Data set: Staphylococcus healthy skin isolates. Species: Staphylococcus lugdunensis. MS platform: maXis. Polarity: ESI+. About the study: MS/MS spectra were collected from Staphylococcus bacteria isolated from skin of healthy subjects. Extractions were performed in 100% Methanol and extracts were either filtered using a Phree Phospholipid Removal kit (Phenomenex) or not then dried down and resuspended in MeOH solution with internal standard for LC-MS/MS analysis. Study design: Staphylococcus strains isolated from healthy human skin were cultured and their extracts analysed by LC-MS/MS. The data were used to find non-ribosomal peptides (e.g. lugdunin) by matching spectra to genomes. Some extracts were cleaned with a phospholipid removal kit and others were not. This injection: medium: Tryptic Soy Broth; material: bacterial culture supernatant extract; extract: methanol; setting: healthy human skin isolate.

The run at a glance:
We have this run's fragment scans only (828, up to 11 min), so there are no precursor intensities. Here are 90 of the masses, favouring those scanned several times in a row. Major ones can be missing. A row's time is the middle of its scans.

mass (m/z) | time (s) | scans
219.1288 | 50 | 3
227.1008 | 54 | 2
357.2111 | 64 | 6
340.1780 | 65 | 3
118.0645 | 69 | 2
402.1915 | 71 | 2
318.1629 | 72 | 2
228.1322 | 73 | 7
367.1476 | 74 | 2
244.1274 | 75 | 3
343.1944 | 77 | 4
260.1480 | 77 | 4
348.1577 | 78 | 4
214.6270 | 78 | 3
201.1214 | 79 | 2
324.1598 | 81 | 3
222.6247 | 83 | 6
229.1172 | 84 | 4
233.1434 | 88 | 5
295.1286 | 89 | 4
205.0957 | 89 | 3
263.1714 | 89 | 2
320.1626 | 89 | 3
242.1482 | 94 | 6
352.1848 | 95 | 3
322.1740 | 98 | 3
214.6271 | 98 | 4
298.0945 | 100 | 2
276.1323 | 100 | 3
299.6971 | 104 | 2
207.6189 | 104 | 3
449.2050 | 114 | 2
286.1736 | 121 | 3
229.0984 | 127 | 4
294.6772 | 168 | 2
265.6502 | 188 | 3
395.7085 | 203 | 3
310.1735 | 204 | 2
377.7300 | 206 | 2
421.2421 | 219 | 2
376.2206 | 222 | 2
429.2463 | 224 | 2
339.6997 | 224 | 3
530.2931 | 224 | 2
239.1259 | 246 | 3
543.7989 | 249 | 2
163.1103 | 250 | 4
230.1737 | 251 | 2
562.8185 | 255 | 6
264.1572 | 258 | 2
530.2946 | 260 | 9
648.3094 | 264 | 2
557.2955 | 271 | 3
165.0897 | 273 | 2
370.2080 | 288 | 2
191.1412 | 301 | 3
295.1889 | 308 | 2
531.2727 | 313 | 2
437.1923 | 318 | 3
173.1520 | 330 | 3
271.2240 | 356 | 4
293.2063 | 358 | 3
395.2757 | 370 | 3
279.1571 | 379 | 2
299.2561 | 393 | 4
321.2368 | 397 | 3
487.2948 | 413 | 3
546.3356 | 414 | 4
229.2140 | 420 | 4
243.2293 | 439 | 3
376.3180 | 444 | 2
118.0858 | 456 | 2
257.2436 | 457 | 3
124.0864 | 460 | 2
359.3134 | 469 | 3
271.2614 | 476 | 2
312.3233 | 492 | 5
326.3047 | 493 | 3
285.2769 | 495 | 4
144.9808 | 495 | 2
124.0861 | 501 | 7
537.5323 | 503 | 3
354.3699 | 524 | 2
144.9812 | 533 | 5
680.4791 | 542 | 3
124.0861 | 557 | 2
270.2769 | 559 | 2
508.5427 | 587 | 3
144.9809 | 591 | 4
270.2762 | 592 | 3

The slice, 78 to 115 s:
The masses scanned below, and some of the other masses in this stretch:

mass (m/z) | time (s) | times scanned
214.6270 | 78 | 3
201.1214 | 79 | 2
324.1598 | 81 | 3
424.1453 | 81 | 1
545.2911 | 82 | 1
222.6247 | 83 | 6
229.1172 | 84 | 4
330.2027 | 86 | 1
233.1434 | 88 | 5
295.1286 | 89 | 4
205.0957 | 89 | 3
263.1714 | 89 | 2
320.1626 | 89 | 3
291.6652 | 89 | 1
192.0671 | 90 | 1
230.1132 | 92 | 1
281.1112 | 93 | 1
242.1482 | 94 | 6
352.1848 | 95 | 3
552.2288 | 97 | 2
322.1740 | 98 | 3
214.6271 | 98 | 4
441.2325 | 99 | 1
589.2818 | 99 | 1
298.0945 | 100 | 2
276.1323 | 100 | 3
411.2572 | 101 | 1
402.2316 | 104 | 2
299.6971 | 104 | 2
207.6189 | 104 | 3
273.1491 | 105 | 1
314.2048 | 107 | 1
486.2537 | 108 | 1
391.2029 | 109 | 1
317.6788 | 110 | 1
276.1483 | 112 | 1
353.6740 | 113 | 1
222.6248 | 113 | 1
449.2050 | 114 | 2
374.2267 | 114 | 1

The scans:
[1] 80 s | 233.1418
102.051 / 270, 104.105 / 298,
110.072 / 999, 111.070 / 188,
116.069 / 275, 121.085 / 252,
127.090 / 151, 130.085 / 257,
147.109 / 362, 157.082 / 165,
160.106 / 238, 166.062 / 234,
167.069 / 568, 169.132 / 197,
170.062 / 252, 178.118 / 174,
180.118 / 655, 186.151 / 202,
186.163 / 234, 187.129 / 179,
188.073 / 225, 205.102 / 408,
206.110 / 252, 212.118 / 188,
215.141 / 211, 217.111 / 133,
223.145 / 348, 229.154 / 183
No confident formula. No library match.

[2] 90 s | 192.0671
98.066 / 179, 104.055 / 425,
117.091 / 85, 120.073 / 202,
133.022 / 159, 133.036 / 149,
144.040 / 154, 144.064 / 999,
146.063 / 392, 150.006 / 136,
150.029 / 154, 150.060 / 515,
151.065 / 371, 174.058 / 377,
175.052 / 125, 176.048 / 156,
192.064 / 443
C7H14NO3S+; most likely C7H13NO3S as [M+H]+. No structure assigned. Class: Carboxylic acids and derivatives. A better scan would help confirm this.
Fragment ions:
  117.091 = C6H13O2+ (CHNOS lost)
  144.064 = C6H10NO3+ (CH4S lost)
  146.063 = C6H12NOS+ (CH2O2 lost)
  150.060 = C5H12NO2S+ (C2H2O lost)
  174.058 = C7H12NO2S+ (H2O lost)
Ranked candidates for C7H13NO3S [M+H]+:
  0.13 N-acetyl-dl-methionine, CSCCC(NC(C)=O)C(=O)O
  0.87 none of these

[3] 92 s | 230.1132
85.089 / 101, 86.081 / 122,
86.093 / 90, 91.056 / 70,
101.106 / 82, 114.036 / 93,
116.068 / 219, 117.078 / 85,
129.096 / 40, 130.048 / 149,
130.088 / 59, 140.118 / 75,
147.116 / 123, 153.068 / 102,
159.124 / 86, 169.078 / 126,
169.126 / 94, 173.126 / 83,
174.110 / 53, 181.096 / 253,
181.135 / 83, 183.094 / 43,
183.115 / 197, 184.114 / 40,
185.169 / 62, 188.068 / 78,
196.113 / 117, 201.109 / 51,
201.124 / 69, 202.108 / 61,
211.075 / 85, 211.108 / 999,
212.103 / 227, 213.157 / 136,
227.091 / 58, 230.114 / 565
Precursor loses H2O to 212.103. Small ions: 130.088 C6H12NO2+, 101.106 C5H13N2+. No confident formula. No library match.

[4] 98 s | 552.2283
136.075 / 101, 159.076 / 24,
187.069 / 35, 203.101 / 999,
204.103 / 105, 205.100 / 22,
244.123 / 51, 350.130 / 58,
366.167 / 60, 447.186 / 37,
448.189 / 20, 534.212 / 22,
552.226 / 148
Tentatively CC(NC(=O)C(N)CC(=O)O)C(=O)NC(Cc1ccc(O)cc1)C(=O)N1CCCC1C(=O)NC(CO)C(=O)O or a related isomer (C24H33N5O10, [M+H]+). Class: Polypeptides.
Fragment ions:
  136.075 = C8H10NO+
  203.101 = C8H15N2O4+
  244.123 = C5H18N5O6+
  350.130 = C11H20N5O8+
  552.226 = C24H34N5O10+ (precursor)

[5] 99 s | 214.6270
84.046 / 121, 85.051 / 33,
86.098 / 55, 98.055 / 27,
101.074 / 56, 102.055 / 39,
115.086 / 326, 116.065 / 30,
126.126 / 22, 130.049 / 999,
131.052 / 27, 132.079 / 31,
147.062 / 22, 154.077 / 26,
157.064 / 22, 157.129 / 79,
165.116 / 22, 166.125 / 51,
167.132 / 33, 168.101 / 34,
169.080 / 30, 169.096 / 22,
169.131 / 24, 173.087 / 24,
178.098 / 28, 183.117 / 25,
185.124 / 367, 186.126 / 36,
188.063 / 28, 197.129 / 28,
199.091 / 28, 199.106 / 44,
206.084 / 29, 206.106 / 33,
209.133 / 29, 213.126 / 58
No confident formula. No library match.

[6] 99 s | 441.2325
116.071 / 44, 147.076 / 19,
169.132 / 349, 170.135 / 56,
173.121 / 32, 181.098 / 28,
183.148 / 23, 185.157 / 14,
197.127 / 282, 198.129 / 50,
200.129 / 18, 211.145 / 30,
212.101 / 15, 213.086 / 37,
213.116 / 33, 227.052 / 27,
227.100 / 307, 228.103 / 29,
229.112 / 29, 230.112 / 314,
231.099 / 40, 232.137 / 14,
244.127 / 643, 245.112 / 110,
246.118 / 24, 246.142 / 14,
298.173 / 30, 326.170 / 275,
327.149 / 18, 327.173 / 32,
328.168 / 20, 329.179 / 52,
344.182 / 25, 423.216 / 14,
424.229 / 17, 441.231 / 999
C20H33N4O7+; most likely C20H32N4O7 as [M+H]+. No structure assigned.
Fragment ions:
  116.071 = C5H10NO2+
  169.132 = C9H17N2O+
  181.098 = C9H13N2O2+
  197.127 = C10H17N2O2+
  211.145 = C11H19N2O2+
  213.086 = C9H13N2O4+
  227.052 = C10H11O6+
  229.112 = C5H17N4O6+
  230.112 = C9H16N3O4+
  244.127 = C10H18N3O4+
  326.170 = C15H24N3O5+
  329.179 = C14H25N4O5+
  441.231 = C20H33N4O7+ (precursor)
Ranked candidates for C20H32N4O7 [M+H]+:
  0.11 CC(C)C(NC(=O)C1CCCN1)C(=O)NC(CCC(=O)O)C(=O)N1CCCC1C(=O)O (in silico)
  0.89 none of these

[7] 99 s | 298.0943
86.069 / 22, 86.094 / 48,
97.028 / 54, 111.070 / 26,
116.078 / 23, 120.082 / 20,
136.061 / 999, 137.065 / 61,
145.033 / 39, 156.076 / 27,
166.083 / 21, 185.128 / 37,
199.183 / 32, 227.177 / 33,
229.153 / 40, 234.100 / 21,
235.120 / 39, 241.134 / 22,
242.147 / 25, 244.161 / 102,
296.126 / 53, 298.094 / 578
Tentatively 5'-methylthioadenosine, CSCC1OC(n2cnc3c(N)ncnc32)C(O)C1O or a related isomer (C11H15N5O3S, [M+H]+). Class: 5'-deoxyribonucleosides.
Fragment ions:
  97.028 = C5H5O2+
  136.061 = C5H6N5+
  298.094 = C11H16N5O3S+ (precursor)
Ranked candidates for C11H15N5O3S [M+H]+:
  0.35 5'-methylthioadenosine, CSCC1OC(n2cnc3c(N)ncnc32)C(O)C1O
  0.10 CSC1C(O)C(CO)OC1n1cnc2c(N)ncnc21
  0.55 none of these

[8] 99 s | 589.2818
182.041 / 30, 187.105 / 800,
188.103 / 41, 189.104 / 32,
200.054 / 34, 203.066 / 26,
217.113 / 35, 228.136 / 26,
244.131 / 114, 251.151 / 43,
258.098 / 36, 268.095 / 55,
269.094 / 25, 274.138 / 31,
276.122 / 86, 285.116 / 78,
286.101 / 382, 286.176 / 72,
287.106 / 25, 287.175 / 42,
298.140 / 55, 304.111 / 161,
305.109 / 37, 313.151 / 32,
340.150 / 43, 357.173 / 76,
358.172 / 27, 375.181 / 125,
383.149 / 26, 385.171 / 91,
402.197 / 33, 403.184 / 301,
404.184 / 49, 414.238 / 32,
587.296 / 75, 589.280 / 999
Best ion formula, uncertain: C24H41N6O11+.
Fragment ions:
  188.103 = C7H14N3O3+
  286.176 = C13H24N3O4+
  287.175 = C17H23N2O2+
  340.150 = C15H22N3O6+
  404.184 = C13H30N3O11+
  589.280 = C24H41N6O11+ (precursor)

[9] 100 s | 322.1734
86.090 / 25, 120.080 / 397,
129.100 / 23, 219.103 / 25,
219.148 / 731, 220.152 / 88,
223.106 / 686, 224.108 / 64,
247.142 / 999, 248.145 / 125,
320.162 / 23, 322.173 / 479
Likely Val-Phe-Gly, CC(C)C(N)C(=O)NC(Cc1ccccc1)C(=O)NCC(=O)O or a close isomer (C16H23N3O4, [M+H]+). Class: Polypeptides.
Fragment ions:
  120.080 = C8H10N+
  219.148 = C13H19N2O+
  223.106 = C11H15N2O3+ (C5H9NO lost)
  247.142 = C14H19N2O2+ (C2H5NO2 lost)
  322.173 = C16H24N3O4+ (precursor)

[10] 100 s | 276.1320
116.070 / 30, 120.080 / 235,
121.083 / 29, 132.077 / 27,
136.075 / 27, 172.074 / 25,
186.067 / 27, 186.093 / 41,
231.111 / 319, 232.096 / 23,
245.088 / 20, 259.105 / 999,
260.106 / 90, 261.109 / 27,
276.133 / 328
Tentatively Cyclo(S-Phe-S-Gln), NC(=O)CCC1NC(=O)C(Cc2ccccc2)NC1=O or a related isomer (C14H17N3O3, [M+H]+).
Fragment ions:
  120.080 = C8H10N+
  186.093 = C12H12NO+ (C2H6N2O2 lost)
  231.111 = C13H15N2O2+ (CH3NO lost)
  259.105 = C14H15N2O3+ (NH3 lost)
  276.133 = C14H18N3O3+ (precursor)

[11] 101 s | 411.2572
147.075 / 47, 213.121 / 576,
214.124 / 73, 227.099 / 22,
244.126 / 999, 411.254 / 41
Likely CC(C)C(N)C(=O)NC(C(=O)N1CCCC1C(=O)N1CCCC1C(=O)O)C(C)C or a close isomer (C20H34N4O5, [M+H]+). Class: Polypeptides.
Fragment ions:
  147.075 = C5H11N2O3+
  244.126 = C10H18N3O4+

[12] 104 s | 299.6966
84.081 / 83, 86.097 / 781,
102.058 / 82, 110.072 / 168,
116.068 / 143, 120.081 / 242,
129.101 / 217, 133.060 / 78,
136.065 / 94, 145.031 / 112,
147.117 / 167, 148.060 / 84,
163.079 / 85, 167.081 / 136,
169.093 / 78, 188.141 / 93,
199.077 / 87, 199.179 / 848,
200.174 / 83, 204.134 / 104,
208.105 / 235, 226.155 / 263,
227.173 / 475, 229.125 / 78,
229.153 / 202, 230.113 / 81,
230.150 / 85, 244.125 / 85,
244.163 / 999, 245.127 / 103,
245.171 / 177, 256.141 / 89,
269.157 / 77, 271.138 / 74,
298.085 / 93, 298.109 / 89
Small ions: 86.097 C5H12N+, 84.081 C5H10N+. Often a marker: 86.097 (leucine or isoleucine immonium); isomers are possible. No confident formula. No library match.

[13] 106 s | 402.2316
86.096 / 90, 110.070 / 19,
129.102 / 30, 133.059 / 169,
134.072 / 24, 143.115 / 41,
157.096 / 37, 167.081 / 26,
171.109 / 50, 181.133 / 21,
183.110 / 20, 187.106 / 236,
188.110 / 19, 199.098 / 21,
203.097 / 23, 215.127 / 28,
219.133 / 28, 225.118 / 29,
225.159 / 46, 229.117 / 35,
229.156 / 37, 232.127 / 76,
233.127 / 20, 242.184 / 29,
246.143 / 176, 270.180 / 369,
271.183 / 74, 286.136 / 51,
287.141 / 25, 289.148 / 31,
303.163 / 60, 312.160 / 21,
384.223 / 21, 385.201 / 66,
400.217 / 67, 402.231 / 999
Best ion formula, uncertain: C17H32N5O6+.
Fragment ions:
  86.096 = C5H12N+
  110.070 = C5H8N3+
  129.102 = C6H13N2O+
  134.072 = C7H8N3+
  157.096 = C7H13N2O2+
  167.081 = C8H11N2O2+
  181.133 = C10H17N2O+
  183.110 = C4H15N4O4+
  219.133 = C9H19N2O4+
  225.118 = C6H17N4O5+
  225.159 = C12H21N2O2+
  232.127 = C9H18N3O4+
  233.127 = C8H17N4O4+
  242.184 = C12H24N3O2+
  246.143 = C10H20N3O4+
  289.148 = C11H21N4O5+
  303.163 = C12H23N4O5+ (C5H9NO lost)
  384.223 = C17H30N5O5+ (H2O lost)
  402.231 = C17H32N5O6+ (precursor)

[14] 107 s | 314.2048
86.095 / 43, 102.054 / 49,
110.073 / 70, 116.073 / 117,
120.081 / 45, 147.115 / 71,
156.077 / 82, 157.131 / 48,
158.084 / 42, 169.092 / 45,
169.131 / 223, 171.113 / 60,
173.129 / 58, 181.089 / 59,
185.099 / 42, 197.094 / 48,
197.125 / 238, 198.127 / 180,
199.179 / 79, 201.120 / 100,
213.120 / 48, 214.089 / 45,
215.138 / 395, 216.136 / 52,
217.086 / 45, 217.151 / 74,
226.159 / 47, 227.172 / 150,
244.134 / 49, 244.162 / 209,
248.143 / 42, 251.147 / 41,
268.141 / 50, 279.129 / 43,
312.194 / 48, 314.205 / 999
C15H28N3O4+; most likely C15H27N3O4 as [M+H]+. No structure assigned. A better scan would help confirm this.
Fragment ions:
  86.095 = C5H12N+
  102.054 = C4H8NO2+
  120.081 = C8H10N+
  156.077 = C6H10N3O2+
  169.131 = C9H17N2O+
  171.113 = C8H15N2O2+
  173.129 = C8H17N2O2+
  197.094 = C9H13N2O3+
  198.127 = C14H16N+
  199.179 = C11H23N2O+
  215.138 = C10H19N2O3+ (C5H9NO lost)
  314.205 = C15H28N3O4+ (precursor)
Ranked candidates for C15H27N3O4 [M+H]+:
  0.42 Pro-Val-Val, CC(C)C(NC(=O)C(NC(=O)C1CCCN1)C(C)C)C(=O)O
  0.04 Val-Pro-Val, CC(C)C(N)C(=O)N1CCCC1C(=O)NC(C(=O)O)C(C)C
  0.54 none of these

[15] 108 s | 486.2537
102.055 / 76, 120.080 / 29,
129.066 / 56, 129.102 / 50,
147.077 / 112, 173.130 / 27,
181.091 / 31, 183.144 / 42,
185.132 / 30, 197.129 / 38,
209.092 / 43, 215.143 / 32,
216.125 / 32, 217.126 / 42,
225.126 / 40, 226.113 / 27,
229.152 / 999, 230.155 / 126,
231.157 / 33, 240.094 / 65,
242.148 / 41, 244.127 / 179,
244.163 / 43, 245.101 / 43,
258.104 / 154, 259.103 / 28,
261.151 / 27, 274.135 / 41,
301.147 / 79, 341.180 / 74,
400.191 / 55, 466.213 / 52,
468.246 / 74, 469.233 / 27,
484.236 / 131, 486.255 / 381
C21H36N5O8+; most likely C21H35N5O8 as [M+H]+. No structure assigned. A better scan would help confirm this.
Fragment ions:
  102.055 = C4H8NO2+
  129.066 = C5H9N2O2+
  129.102 = C6H13N2O+
  147.077 = C5H11N2O3+
  209.092 = C10H13N2O3+
  225.126 = C16H17O+
  229.152 = C11H21N2O3+
  240.094 = C5H14N5O6+
  244.163 = C11H22N3O3+
  274.135 = C6H20N5O7+
  341.180 = C15H25N4O5+
  468.246 = C21H34N5O7+ (H2O lost)
  486.255 = C21H36N5O8+ (precursor)

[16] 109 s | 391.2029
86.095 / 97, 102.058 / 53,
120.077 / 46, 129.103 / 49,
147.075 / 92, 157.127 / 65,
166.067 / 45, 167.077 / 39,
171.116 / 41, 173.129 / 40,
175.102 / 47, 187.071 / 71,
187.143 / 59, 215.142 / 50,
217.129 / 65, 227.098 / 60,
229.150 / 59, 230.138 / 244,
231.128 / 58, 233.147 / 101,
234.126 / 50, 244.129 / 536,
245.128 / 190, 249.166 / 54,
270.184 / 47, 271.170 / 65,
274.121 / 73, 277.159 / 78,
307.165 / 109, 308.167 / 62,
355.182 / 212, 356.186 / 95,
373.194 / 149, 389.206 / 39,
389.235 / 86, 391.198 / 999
Precursor loses H2O to 373.194, 2 H2O to 355.182, C6H10O5 to 229.150. Small ions: 147.075 C5H11N2O3+, 86.095 C5H12N+. Often a marker: 86.095 (leucine or isoleucine immonium); isomers are possible. No confident formula. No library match.

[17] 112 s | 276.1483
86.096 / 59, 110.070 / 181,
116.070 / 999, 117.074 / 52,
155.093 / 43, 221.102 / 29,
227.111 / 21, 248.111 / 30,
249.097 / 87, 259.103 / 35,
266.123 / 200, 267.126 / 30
Small ions: 116.070 C5H10NO2+, 86.096 C5H12N+. No confident formula. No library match.

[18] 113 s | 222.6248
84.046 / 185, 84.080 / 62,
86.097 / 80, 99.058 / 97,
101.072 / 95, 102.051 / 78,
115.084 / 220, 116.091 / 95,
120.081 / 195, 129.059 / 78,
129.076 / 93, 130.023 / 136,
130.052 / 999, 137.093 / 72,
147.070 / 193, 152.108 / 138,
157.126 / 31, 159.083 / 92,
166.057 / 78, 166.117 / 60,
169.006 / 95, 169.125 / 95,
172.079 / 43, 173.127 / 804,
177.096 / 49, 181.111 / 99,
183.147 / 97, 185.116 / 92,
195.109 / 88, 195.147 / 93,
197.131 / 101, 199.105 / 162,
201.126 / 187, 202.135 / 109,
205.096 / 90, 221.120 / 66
No confident formula. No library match.

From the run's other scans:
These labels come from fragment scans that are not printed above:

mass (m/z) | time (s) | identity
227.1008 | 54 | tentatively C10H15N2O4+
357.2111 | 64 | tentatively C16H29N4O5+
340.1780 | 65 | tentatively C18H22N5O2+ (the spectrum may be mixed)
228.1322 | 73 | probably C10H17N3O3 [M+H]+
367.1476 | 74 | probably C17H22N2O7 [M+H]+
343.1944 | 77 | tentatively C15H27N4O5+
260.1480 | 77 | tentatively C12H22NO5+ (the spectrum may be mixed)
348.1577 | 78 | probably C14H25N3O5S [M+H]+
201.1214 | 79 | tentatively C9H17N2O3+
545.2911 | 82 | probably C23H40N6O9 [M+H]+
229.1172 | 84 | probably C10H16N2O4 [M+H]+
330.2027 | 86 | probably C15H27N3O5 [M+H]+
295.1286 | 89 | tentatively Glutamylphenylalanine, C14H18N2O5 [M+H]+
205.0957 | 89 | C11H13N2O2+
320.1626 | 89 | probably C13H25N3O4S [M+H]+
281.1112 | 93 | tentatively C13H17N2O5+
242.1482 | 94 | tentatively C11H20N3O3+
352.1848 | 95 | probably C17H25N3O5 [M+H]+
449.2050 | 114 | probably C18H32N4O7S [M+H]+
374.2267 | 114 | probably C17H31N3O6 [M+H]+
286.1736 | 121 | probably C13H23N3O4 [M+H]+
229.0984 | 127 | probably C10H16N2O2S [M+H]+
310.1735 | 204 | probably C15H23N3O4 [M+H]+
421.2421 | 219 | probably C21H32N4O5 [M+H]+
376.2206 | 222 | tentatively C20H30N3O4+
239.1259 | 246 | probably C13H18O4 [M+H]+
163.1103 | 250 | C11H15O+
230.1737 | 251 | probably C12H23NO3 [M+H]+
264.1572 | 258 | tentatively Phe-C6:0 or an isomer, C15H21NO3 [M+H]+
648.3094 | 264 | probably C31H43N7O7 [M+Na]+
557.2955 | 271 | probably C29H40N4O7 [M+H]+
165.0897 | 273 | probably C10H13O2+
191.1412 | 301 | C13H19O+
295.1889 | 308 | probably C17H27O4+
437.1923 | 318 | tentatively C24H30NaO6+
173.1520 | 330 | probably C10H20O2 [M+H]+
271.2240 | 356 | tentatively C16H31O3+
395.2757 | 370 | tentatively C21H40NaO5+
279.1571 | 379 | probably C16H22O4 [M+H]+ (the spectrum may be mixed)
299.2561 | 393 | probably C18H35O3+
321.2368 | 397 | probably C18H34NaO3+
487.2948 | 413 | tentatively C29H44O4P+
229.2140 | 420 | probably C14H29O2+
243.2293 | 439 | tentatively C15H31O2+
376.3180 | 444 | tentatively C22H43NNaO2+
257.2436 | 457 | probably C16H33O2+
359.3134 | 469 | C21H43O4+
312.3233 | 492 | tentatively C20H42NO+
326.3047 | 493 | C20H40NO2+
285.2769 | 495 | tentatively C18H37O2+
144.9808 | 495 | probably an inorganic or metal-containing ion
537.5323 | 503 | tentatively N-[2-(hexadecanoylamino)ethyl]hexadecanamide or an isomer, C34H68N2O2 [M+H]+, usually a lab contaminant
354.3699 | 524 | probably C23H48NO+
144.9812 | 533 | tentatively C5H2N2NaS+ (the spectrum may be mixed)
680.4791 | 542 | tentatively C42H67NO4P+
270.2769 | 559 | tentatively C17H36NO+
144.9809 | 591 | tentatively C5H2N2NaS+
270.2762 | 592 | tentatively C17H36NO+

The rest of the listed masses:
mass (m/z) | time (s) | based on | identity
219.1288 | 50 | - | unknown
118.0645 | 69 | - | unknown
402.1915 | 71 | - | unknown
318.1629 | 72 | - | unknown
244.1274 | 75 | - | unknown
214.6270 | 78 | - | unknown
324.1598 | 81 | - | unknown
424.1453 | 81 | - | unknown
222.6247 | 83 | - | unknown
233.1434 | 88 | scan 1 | unknown
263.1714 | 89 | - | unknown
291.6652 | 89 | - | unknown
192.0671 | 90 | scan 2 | probably C7H13NO3S [M+H]+
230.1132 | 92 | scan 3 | unknown
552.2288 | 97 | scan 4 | tentatively CC(NC(=O)C(N)CC(=O)O)C(=O)NC(Cc1ccc(O)cc1)C(=O)N1CCCC1C(=O)NC(CO)C(=O)O or an isomer, C24H33N5O10 [M+H]+
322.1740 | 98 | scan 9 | likely Val-Phe-Gly or an isomer, C16H23N3O4 [M+H]+
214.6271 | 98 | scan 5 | unknown
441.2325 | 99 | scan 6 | probably C20H32N4O7 [M+H]+
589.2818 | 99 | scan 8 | tentatively C24H41N6O11+
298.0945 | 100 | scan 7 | tentatively 5'-methylthioadenosine or an isomer, C11H15N5O3S [M+H]+
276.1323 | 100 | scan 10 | tentatively Cyclo(S-Phe-S-Gln) or an isomer, C14H17N3O3 [M+H]+
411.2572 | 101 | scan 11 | likely CC(C)C(N)C(=O)NC(C(=O)N1CCCC1C(=O)N1CCCC1C(=O)O)C(C)C or an isomer, C20H34N4O5 [M+H]+
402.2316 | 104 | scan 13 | tentatively C17H32N5O6+
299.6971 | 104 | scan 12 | unknown
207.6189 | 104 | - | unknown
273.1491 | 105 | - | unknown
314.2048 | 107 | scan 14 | probably C15H27N3O4 [M+H]+
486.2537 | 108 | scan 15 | probably C21H35N5O8 [M+H]+
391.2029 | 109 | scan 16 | unknown
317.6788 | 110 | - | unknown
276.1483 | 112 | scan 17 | unknown
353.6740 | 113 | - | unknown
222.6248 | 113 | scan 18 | unknown
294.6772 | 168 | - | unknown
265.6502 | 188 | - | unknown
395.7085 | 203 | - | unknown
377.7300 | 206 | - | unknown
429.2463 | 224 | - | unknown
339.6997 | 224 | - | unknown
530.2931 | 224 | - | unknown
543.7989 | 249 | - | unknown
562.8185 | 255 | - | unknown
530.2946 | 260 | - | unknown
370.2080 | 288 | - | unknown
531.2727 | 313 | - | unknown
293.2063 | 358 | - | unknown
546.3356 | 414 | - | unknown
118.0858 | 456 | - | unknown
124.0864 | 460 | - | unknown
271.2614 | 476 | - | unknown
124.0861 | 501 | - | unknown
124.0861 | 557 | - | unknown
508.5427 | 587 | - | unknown